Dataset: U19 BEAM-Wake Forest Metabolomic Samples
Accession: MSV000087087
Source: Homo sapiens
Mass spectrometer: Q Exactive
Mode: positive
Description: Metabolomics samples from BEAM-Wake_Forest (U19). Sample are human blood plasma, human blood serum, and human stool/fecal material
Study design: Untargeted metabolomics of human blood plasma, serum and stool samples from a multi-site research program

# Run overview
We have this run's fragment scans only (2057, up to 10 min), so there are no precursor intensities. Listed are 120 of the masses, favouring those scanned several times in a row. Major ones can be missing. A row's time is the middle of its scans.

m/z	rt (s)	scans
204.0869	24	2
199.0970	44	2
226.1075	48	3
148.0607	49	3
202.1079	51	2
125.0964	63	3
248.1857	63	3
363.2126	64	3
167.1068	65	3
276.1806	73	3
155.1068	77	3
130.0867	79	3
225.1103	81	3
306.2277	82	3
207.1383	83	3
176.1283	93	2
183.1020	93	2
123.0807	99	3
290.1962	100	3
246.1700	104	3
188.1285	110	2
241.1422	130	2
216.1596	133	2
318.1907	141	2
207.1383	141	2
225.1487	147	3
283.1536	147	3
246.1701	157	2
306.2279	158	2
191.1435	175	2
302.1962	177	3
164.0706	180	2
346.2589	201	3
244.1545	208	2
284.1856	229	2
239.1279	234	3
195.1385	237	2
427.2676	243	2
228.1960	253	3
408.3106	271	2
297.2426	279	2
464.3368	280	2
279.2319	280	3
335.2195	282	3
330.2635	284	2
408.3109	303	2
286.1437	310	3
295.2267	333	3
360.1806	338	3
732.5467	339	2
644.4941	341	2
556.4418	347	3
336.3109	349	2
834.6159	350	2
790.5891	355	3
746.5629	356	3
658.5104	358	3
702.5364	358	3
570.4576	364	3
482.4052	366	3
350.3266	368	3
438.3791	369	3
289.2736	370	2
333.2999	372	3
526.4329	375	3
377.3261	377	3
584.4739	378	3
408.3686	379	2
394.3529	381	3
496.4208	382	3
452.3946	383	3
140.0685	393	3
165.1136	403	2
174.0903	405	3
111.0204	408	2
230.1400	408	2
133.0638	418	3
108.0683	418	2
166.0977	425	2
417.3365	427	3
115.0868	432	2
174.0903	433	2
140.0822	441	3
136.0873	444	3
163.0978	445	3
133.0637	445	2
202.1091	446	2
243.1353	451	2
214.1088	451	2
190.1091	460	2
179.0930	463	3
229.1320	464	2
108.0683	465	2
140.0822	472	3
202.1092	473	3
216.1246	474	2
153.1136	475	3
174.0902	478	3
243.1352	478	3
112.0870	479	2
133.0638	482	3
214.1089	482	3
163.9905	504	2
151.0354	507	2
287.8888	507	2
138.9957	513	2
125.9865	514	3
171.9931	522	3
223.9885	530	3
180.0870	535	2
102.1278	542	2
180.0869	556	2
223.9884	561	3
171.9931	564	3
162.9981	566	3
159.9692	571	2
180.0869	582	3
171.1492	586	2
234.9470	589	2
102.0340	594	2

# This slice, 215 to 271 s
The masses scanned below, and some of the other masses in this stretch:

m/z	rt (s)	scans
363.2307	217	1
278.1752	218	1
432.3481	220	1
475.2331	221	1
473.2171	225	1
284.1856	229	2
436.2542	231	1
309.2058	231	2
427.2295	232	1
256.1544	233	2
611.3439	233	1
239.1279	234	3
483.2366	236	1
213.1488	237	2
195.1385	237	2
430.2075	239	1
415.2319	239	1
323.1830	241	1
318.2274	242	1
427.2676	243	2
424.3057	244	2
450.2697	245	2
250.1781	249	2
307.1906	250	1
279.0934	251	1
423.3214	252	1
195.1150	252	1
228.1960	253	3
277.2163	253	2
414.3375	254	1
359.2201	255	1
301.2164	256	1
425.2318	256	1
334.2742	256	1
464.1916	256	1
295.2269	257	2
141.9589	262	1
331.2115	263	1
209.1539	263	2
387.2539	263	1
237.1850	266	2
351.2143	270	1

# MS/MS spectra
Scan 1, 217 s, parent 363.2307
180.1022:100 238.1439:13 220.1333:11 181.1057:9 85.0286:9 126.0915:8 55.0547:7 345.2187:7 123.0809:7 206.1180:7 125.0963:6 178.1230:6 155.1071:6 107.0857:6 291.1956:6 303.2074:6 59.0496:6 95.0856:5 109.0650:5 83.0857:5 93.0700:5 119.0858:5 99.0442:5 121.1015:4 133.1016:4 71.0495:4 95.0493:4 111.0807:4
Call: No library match. No confident formula. Small ions: 155.1071 C9H15O2+, 126.0915 C7H12NO+, 125.0963 C8H13O+, 123.0809 C8H11O+, 109.0650 C7H9O+, 107.0857 C8H11+, 95.0856 C7H11+, 85.0286 C4H5O2+, 83.0857 C6H11+, 59.0496 C3H7O+, 55.0547 C4H7+.

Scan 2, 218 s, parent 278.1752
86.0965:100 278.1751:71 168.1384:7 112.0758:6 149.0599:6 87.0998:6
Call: [M+H]+ of C16H23NO3, probably O=C(CCCCc1ccc(O)c(O)c1)N1CCCCC1. Estimated probability 0.80. Likely class: Piperidines.
Candidates for C16H23NO3 [M+H]+, with the chance of each: 80% O=C(CCCCc1ccc(O)c(O)c1)N1CCCCC1; 20% not listed
Peak assignments: 278.1751: C16H24NO3+ precursor; 168.1384: C10H18NO+ (*CCCCC(=O)N1CCCCC1); 149.0599: C9H9O2+; 112.0758: C6H10NO+ (*C(=O)N1CCCCC1); 86.0965: C5H12N+ (*N1CCCCC1)

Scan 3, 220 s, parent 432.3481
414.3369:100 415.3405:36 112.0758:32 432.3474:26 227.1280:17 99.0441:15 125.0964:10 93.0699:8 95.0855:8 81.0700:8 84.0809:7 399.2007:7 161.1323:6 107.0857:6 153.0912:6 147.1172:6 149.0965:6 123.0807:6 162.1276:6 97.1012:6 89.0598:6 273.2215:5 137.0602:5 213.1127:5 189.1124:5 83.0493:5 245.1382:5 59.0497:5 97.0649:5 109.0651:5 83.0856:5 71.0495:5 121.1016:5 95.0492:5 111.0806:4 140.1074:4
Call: Best ion formula, uncertain: C27H46NO3+. Estimated probability 0.67.
Peak assignments: 432.3474: C27H46NO3+ precursor; 414.3369: C27H44NO2+ (loss of H2O); 273.2215: C19H29O+; 162.1276: C11H16N+; 161.1323: C12H17+; 153.0912: C9H13O2+; 149.0965: C10H13O+; 147.1172: C11H15+; 140.1074: C8H14NO+; 137.0602: C8H9O2+; 125.0964: C8H13O+; 123.0807: C8H11O+; 121.1016: C9H13+; 112.0758: C6H10NO+; 111.0806: C7H11O+; 109.0651: C7H9O+; 107.0857: C8H11+; 99.0441: C5H7O2+; 97.1012: C7H13+; 97.0649: C6H9O+; 95.0855: C7H11+; 95.0492: C6H7O+; 93.0699: C7H9+; 84.0809: C5H10N+; 83.0856: C6H11+; 83.0493: C5H7O+; 81.0700: C6H9+; 71.0495: C4H7O+; 59.0497: C3H7O+

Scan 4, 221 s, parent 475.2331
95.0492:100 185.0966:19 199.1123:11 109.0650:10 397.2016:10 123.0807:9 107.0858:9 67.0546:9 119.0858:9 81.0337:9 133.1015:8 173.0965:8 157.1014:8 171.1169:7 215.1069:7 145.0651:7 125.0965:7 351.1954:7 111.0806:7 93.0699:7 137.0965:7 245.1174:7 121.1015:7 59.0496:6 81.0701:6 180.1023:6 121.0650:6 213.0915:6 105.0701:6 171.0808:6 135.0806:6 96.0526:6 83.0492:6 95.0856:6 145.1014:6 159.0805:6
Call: Ion C26H35O8+, likely [M+H]+ of C26H34O8; structure open. Estimated probability 0.82.
Peak assignments: 397.2016: C24H29O5+ (loss of C2H6O3); 351.1954: C23H27O3+; 245.1174: C15H17O3+; 215.1069: C14H15O2+; 213.0915: C14H13O2+; 199.1123: C14H15O+; 185.0966: C13H13O+; 173.0965: C12H13O+; 171.1169: C13H15+; 171.0808: C12H11O+; 159.0805: C11H11O+; 157.1014: C12H13+; 145.1014: C11H13+; 145.0651: C10H9O+; 137.0965: C9H13O+; 135.0806: C9H11O+; 133.1015: C10H13+; 125.0965: C8H13O+; 123.0807: C8H11O+; 121.1015: C9H13+; 121.0650: C8H9O+; 119.0858: C9H11+; 111.0806: C7H11O+; 109.0650: C7H9O+; 107.0858: C8H11+; 105.0701: C8H9+; 95.0856: C7H11+; 95.0492: C6H7O+; 93.0699: C7H9+; 83.0492: C5H7O+; 81.0701: C6H9+; 81.0337: C5H5O+; 67.0546: C5H7+; 59.0496: C3H7O+

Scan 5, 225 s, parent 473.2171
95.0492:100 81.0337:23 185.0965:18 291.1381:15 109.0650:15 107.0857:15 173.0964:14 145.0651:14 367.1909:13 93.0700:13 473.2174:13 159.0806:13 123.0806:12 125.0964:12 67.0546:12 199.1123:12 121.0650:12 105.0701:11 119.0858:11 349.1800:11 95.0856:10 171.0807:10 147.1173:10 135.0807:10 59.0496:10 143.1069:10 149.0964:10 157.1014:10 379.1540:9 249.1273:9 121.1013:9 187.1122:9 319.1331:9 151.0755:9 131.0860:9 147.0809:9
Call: Ion C26H33O8+, likely [M+H]+ of C26H32O8; structure open. Estimated probability 0.84.
Candidates for C26H32O8 [M+H]+, with the chance of each: 26% deoxylimonoic acid, CC1=C2CC(=O)OC(c3ccoc3)C2(C)CCC1C12COC(=O)CC1OC(C)(C)C2CC(=O)O; 6% C=C1C2CCC3(C)C(c4ccoc4)OC(=O)CC13OC1CC(=O)OC(C)(C)C(C(=O)OC)C12C; 4% CC1(C)OC2CC(=O)OCC23C1CC(=O)C1(C)C3CCC2(C)C(c3ccoc3)OC(=O)CC21O; 4% C=C1C2CCC3(C)C(c4ccoc4)OC(=O)CC13OC1CC(=O)C(C)(C)C(C(O)C(=O)O)C12C; 60% not listed
Peak assignments: 473.2174: C26H33O8+ precursor; 379.1540: C23H23O5+; 367.1909: C23H27O4+; 349.1800: C23H25O3+; 291.1381: C20H19O2+; 249.1273: C18H17O+; 199.1123: C14H15O+; 187.1122: C13H15O+; 185.0965: C13H13O+; 173.0964: C12H13O+; 171.0807: C12H11O+; 159.0806: C11H11O+; 157.1014: C12H13+; 151.0755: C9H11O2+; 149.0964: C10H13O+; 147.1173: C11H15+; 147.0809: C10H11O+; 145.0651: C10H9O+; 143.1069: C8H15O2+; 135.0807: C9H11O+; 131.0860: C10H11+; 125.0964: C8H13O+; 123.0806: C8H11O+; 121.1013: C9H13+; 121.0650: C8H9O+; 119.0858: C9H11+; 109.0650: C7H9O+; 107.0857: C8H11+; 105.0701: C8H9+; 95.0856: C7H11+; 95.0492: C6H7O+; 93.0700: C7H9+; 81.0337: C5H5O+; 67.0546: C5H7+; 59.0496: C3H7O+

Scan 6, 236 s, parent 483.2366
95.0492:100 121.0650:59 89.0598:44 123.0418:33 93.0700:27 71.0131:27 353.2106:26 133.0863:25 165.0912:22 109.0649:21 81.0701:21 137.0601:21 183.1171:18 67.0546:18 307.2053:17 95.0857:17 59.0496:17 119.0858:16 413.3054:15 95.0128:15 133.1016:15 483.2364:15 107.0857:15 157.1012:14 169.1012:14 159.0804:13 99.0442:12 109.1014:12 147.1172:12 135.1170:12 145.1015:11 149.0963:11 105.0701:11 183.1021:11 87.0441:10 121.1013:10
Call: Ion C26H36NaO7+, likely [M+Na]+ of C26H36O7; structure open. Another ion of the same compound would help confirm this. Estimated probability 0.74.
Peak assignments: 483.2364: C26H36NaO7+ precursor; 307.2053: C22H27O+; 183.1171: C14H15+; 183.1021: C10H15O3+; 169.1012: C13H13+; 165.0912: C10H13O2+; 159.0804: C11H11O+; 157.1012: C12H13+; 149.0963: C10H13O+; 147.1172: C11H15+; 145.1015: C11H13+; 137.0601: C8H9O2+; 135.1170: C10H15+; 133.1016: C10H13+; 123.0418: C5H8NaO2+; 121.1013: C9H13+; 121.0650: C8H9O+; 119.0858: C9H11+; 109.1014: C8H13+; 109.0649: C7H9O+; 107.0857: C8H11+; 105.0701: C8H9+; 99.0442: C5H7O2+; 95.0857: C7H11+; 95.0492: C6H7O+; 95.0128: C5H3O2+; 93.0700: C7H9+; 87.0441: C4H7O2+; 81.0701: C6H9+; 71.0131: C3H3O2+; 67.0546: C5H7+; 59.0496: C3H7O+

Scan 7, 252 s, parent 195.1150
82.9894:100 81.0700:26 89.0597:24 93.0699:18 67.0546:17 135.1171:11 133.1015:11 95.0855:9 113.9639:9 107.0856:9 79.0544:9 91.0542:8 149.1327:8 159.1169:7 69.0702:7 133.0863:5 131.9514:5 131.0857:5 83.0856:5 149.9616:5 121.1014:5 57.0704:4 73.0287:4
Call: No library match. Ranked ion formulas (unconfirmed): C8H20O3P+ 0.08. Small ions: 159.1169 C12H15+, 133.1015 C10H13+, 131.0857 C10H11+, 107.0856 C8H11+, 95.0855 C7H11+, 93.0699 C7H9+, 91.0542 C7H7+, 89.0597 C4H9O2+, 81.0700 C6H9+, 79.0544 C6H7+, 69.0702 C5H9+, 67.0546 C5H7+. Often a marker: 89.0597 (polyethylene glycol unit); isomers are possible.

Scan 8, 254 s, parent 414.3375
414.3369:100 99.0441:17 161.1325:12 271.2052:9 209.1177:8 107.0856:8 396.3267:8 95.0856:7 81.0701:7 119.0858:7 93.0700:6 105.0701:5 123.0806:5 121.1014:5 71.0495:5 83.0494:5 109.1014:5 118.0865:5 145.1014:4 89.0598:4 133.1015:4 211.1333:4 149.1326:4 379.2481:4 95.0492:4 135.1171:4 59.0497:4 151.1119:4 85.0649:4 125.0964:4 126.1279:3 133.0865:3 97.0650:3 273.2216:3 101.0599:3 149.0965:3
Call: Ion C27H44NO2+, likely [M+H]+ of C27H43NO2; structure open. Estimated probability 0.89. Likely class: Steroids and steroid derivatives.
Candidates for C27H43NO2 [M+H]+, with the chance of each: 15% Solasodine, CC1CCC2(NC1)OC1CC3C4CC=C5CC(O)CCC5(C)C4CCC3(C)C1C2C; 5% CC1CCC2(NC1)OC1CC3C4CCC5CCC=C(O)C5(C)C4CCC3(C)C1C2C; 80% not listed
Peak assignments: 414.3369: C27H44NO2+ precursor; 396.3267: C27H42NO+ (loss of H2O); 273.2216: C19H29O+; 271.2052: C19H27O+; 161.1325: C12H17+; 151.1119: C10H15O+; 149.1326: C11H17+; 149.0965: C10H13O+; 145.1014: C11H13+; 135.1171: C10H15+; 133.1015: C10H13+; 126.1279: C8H16N+; 125.0964: C8H13O+; 123.0806: C8H11O+; 121.1014: C9H13+; 119.0858: C9H11+; 118.0865: C5H12NO2+; 109.1014: C8H13+; 107.0856: C8H11+; 105.0701: C8H9+; 101.0599: C5H9O2+; 99.0441: C5H7O2+; 97.0650: C6H9O+; 95.0856: C7H11+; 95.0492: C6H7O+; 93.0700: C7H9+; 85.0649: C5H9O+; 83.0494: C5H7O+; 81.0701: C6H9+; 71.0495: C4H7O+; 59.0497: C3H7O+

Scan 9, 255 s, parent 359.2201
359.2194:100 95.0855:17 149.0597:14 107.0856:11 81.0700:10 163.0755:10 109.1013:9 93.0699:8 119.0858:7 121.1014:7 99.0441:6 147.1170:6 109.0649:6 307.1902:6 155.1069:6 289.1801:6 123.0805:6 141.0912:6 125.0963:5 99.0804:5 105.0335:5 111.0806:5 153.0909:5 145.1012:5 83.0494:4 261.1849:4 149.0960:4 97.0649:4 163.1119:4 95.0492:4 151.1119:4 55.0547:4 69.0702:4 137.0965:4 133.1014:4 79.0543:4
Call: Best ion formula, uncertain: C20H32NaO4+. Estimated probability 0.63.
Peak assignments: 359.2194: C20H32NaO4+ precursor; 307.1902: C18H27O4+ (loss of C2H5Na); 289.1801: C18H25O3+; 261.1849: C17H25O2+ (loss of C3H7NaO2); 163.1119: C11H15O+; 163.0755: C10H11O2+; 155.1069: C9H15O2+; 153.0909: C9H13O2+; 151.1119: C10H15O+; 149.0960: C10H13O+; 149.0597: C9H9O2+; 147.1170: C11H15+; 145.1012: C11H13+; 141.0912: C8H13O2+; 137.0965: C9H13O+; 133.1014: C10H13+; 125.0963: C8H13O+; 123.0805: C8H11O+; 121.1014: C9H13+; 119.0858: C9H11+; 111.0806: C7H11O+; 109.1013: C8H13+; 109.0649: C7H9O+; 107.0856: C8H11+; 105.0335: C7H5O+; 99.0804: C6H11O+; 99.0441: C5H7O2+; 97.0649: C6H9O+; 95.0855: C7H11+; 95.0492: C6H7O+; 93.0699: C7H9+; 83.0494: C5H7O+; 81.0700: C6H9+; 79.0543: C6H7+; 69.0702: C5H9+; 55.0547: C4H7+

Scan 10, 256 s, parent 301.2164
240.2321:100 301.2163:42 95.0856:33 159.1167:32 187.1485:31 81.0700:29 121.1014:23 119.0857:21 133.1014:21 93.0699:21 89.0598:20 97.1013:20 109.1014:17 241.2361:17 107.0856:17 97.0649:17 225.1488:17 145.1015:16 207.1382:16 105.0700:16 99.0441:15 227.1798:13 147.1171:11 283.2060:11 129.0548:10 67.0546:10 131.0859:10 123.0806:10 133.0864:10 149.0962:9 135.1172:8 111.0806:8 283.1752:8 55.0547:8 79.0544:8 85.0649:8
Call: The ion is C20H29O2+. Estimated probability 0.93.
Peak assignments: 301.2163: C20H29O2+ precursor; 283.2060: C20H27O+ (loss of H2O); 227.1798: C17H23+ (loss of C3H6O2); 207.1382: C13H19O2+ (loss of C7H10); 187.1485: C14H19+; 159.1167: C12H15+; 149.0962: C10H13O+; 147.1171: C11H15+; 145.1015: C11H13+; 135.1172: C10H15+; 133.1014: C10H13+; 131.0859: C10H11+; 123.0806: C8H11O+; 121.1014: C9H13+; 119.0857: C9H11+; 111.0806: C7H11O+; 109.1014: C8H13+; 107.0856: C8H11+; 105.0700: C8H9+; 99.0441: C5H7O2+; 97.1013: C7H13+; 97.0649: C6H9O+; 95.0856: C7H11+; 93.0699: C7H9+; 85.0649: C5H9O+; 81.0700: C6H9+; 79.0544: C6H7+; 67.0546: C5H7+; 55.0547: C4H7+

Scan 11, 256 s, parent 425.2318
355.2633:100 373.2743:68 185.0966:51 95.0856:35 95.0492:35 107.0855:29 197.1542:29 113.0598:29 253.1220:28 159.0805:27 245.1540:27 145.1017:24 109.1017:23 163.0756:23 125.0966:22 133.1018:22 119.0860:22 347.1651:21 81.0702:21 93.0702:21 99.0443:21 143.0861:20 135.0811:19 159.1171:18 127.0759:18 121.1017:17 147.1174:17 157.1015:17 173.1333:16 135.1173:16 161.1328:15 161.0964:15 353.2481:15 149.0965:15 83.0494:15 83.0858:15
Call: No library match. No confident formula. Small ions: 173.1333 C13H17+, 161.1328 C12H17+, 159.1171 C12H15+, 157.1015 C12H13+, 149.0965 C10H13O+, 147.1174 C11H15+, 145.1017 C11H13+, 143.0861 C11H11+, 135.1173 C10H15+, 135.0811 C9H11O+, 133.1018 C10H13+, 127.0759 C7H11O2+, 125.0966 C8H13O+, 121.1017 C9H13+, 119.0860 C9H11+, 113.0598 C6H9O2+, 109.1017 C8H13+, 107.0855 C8H11+, 99.0443 C5H7O2+, 95.0856 C7H11+, 95.0492 C6H7O+, 93.0702 C7H9+, 83.0858 C6H11+, 83.0494 C5H7O+, 81.0702 C6H9+.

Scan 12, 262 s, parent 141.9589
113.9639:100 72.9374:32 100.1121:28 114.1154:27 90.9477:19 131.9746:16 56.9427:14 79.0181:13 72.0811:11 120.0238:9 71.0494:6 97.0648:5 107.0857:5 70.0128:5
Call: Reads as inorganic or metal-containing ion. Estimated probability 0.80.

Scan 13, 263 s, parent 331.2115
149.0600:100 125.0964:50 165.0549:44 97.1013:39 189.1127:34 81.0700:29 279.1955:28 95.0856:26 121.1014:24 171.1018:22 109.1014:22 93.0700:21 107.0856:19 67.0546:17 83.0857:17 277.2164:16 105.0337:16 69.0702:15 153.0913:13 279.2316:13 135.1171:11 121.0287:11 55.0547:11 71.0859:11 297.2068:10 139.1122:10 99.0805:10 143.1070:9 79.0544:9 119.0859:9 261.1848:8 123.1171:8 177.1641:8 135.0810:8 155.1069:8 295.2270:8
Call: Ion C17H31O6+, likely [M+H]+ of C17H30O6; structure open. Estimated probability 0.72.
Peak assignments: 189.1127: C9H17O4+; 177.1641: C13H21+; 171.1018: C9H15O3+; 165.0549: C9H9O3+; 155.1069: C9H15O2+; 153.0913: C9H13O2+; 149.0600: C9H9O2+; 143.1070: C8H15O2+; 139.1122: C9H15O+; 135.1171: C10H15+; 135.0810: C9H11O+; 125.0964: C8H13O+; 123.1171: C9H15+; 121.1014: C9H13+; 121.0287: C7H5O2+; 119.0859: C9H11+; 109.1014: C8H13+; 107.0856: C8H11+; 105.0337: C7H5O+; 99.0805: C6H11O+; 97.1013: C7H13+; 95.0856: C7H11+; 93.0700: C7H9+; 83.0857: C6H11+; 81.0700: C6H9+; 79.0544: C6H7+; 71.0859: C5H11+; 69.0702: C5H9+; 67.0546: C5H7+; 55.0547: C4H7+

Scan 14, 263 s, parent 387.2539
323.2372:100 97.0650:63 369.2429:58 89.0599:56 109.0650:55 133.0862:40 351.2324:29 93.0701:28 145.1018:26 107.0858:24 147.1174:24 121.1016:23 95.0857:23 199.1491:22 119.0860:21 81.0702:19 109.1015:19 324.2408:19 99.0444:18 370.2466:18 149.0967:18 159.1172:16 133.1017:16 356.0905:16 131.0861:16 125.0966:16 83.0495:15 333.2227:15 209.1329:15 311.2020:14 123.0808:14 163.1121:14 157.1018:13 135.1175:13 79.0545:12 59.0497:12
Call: Ion C24H35O4+, likely [M+H]+ of C24H34O4; structure open. Estimated probability 0.88. Likely class: Steroids and steroid derivatives.
Candidates for C24H34O4 [M+H]+, with the chance of each: 41% 3,12-Dioxochol-4-en-24-oic Acid, CC(CCC(=O)O)C1CCC2C3CCC4=CC(=O)CCC4(C)C3CC(=O)C12C; 59% not listed
Peak assignments: 369.2429: C24H33O3+ (loss of H2O); 351.2324: C24H31O2+ (loss of 2 H2O); 333.2227: C24H29O+ (loss of 3 H2O); 323.2372: C23H31O+ (loss of CH2O2 + H2O); 311.2020: C21H27O2+ (loss of C3H8O2); 209.1329: C16H17+; 199.1491: C15H19+; 163.1121: C11H15O+; 159.1172: C12H15+; 157.1018: C12H13+; 149.0967: C10H13O+; 147.1174: C11H15+; 145.1018: C11H13+; 135.1175: C10H15+; 133.1017: C10H13+; 131.0861: C10H11+; 125.0966: C8H13O+; 123.0808: C8H11O+; 121.1016: C9H13+; 119.0860: C9H11+; 109.1015: C8H13+; 109.0650: C7H9O+; 107.0858: C8H11+; 99.0444: C5H7O2+; 97.0650: C6H9O+; 95.0857: C7H11+; 93.0701: C7H9+; 83.0495: C5H7O+; 81.0702: C6H9+; 79.0545: C6H7+; 59.0497: C3H7O+

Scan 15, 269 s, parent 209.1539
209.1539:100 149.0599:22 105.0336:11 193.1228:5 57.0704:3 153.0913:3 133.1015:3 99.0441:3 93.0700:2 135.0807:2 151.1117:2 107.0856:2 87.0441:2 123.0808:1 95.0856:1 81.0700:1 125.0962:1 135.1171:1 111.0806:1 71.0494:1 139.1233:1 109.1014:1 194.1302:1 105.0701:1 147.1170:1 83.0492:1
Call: Ion C13H21O2+, likely [M+H]+ of C13H20O2; structure open. Estimated probability 0.83.
Candidates for C13H20O2 [M+H]+, with the chance of each: 12% CC(=O)C=CC12OC1(C)CCCC2(C)C; 6% CC1=CC(=O)CC(C)(C)C1C=CC(C)O; 82% not listed
Peak assignments: 209.1539: C13H21O2+ precursor; 193.1228: C12H17O2+ (loss of CH4); 153.0913: C9H13O2+ (loss of C4H8); 151.1117: C10H15O+ (loss of C3H6O); 147.1170: C11H15+ (loss of C2H6O2); 135.1171: C10H15+ (loss of C3H6O2); 135.0807: C9H11O+ (loss of C4H10O); 133.1015: C10H13+ (loss of C3H8O2); 125.0962: C8H13O+ (loss of C5H8O); 123.0808: C8H11O+ (loss of C5H10O); 111.0806: C7H11O+ (loss of C6H10O); 109.1014: C8H13+; 107.0856: C8H11+; 105.0701: C8H9+; 105.0336: C7H5O+; 99.0441: C5H7O2+; 95.0856: C7H11+; 93.0700: C7H9+; 87.0441: C4H7O2+; 83.0492: C5H7O+; 81.0700: C6H9+; 71.0494: C4H7O+; 57.0704: C4H9+

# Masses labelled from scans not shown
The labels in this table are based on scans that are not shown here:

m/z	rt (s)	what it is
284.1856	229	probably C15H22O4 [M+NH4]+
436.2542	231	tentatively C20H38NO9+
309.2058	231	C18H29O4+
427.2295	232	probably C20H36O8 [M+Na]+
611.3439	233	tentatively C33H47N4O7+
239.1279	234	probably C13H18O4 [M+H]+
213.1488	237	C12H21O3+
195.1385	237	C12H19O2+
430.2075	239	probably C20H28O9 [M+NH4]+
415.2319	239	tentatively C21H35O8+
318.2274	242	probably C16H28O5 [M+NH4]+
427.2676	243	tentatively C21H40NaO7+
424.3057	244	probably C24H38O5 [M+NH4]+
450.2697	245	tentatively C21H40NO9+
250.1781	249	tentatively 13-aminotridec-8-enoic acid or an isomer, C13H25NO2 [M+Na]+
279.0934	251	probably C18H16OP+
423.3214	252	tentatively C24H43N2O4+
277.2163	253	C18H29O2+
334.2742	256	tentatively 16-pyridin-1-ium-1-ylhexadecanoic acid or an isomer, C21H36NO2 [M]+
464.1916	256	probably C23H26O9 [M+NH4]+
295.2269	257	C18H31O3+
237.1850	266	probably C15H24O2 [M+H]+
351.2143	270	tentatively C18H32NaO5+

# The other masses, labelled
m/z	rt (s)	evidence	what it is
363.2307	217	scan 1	no label
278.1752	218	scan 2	likely O=C(CCCCc1ccc(O)c(O)c1)N1CCCCC1, C16H23NO3 [M+H]+
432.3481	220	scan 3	tentatively C27H46NO3+
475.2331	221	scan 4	probably C26H34O8 [M+H]+
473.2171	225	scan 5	probably C26H32O8 [M+H]+
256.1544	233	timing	probably [M+NH4]+ of the molecule that gives 239.1279 (C13H18O4)
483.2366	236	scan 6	probably C26H36O7 [M+Na]+
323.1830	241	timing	probably [M+Na]+ of the molecule that gives 318.2274 (C16H28O5)
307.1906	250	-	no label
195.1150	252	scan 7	no label
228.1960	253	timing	probably [M+H]+ of the molecule that gives 250.1781 (tentatively 13-aminotridec-8-enoic acid or an isomer)
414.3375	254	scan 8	probably C27H43NO2 [M+H]+
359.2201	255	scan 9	tentatively C20H32NaO4+
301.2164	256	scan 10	C20H29O2+
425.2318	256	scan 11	no label
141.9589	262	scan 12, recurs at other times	probably an inorganic or metal-containing ion (perhaps background, or a peak's tail)
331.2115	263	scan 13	probably C17H30O6 [M+H]+
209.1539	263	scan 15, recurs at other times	probably C13H20O2 [M+H]+ (perhaps background, or a peak's tail)
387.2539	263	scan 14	probably C24H34O4 [M+H]+

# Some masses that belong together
- At 234 s, 2 masses probably come from one molecule, C13H18O4: 239.1279 [M+H]+ and 256.1544 [M+NH4]+.
- At 242 s, 2 masses probably come from one molecule, C16H28O5: 318.2274 [M+NH4]+ and 323.1830 [M+Na]+.
- At 249 s, 2 masses probably come from one molecule, tentatively 13-aminotridec-8-enoic acid or an isomer (C13H25NO2): 250.1781 [M+Na]+ and 228.1960 [M+H]+.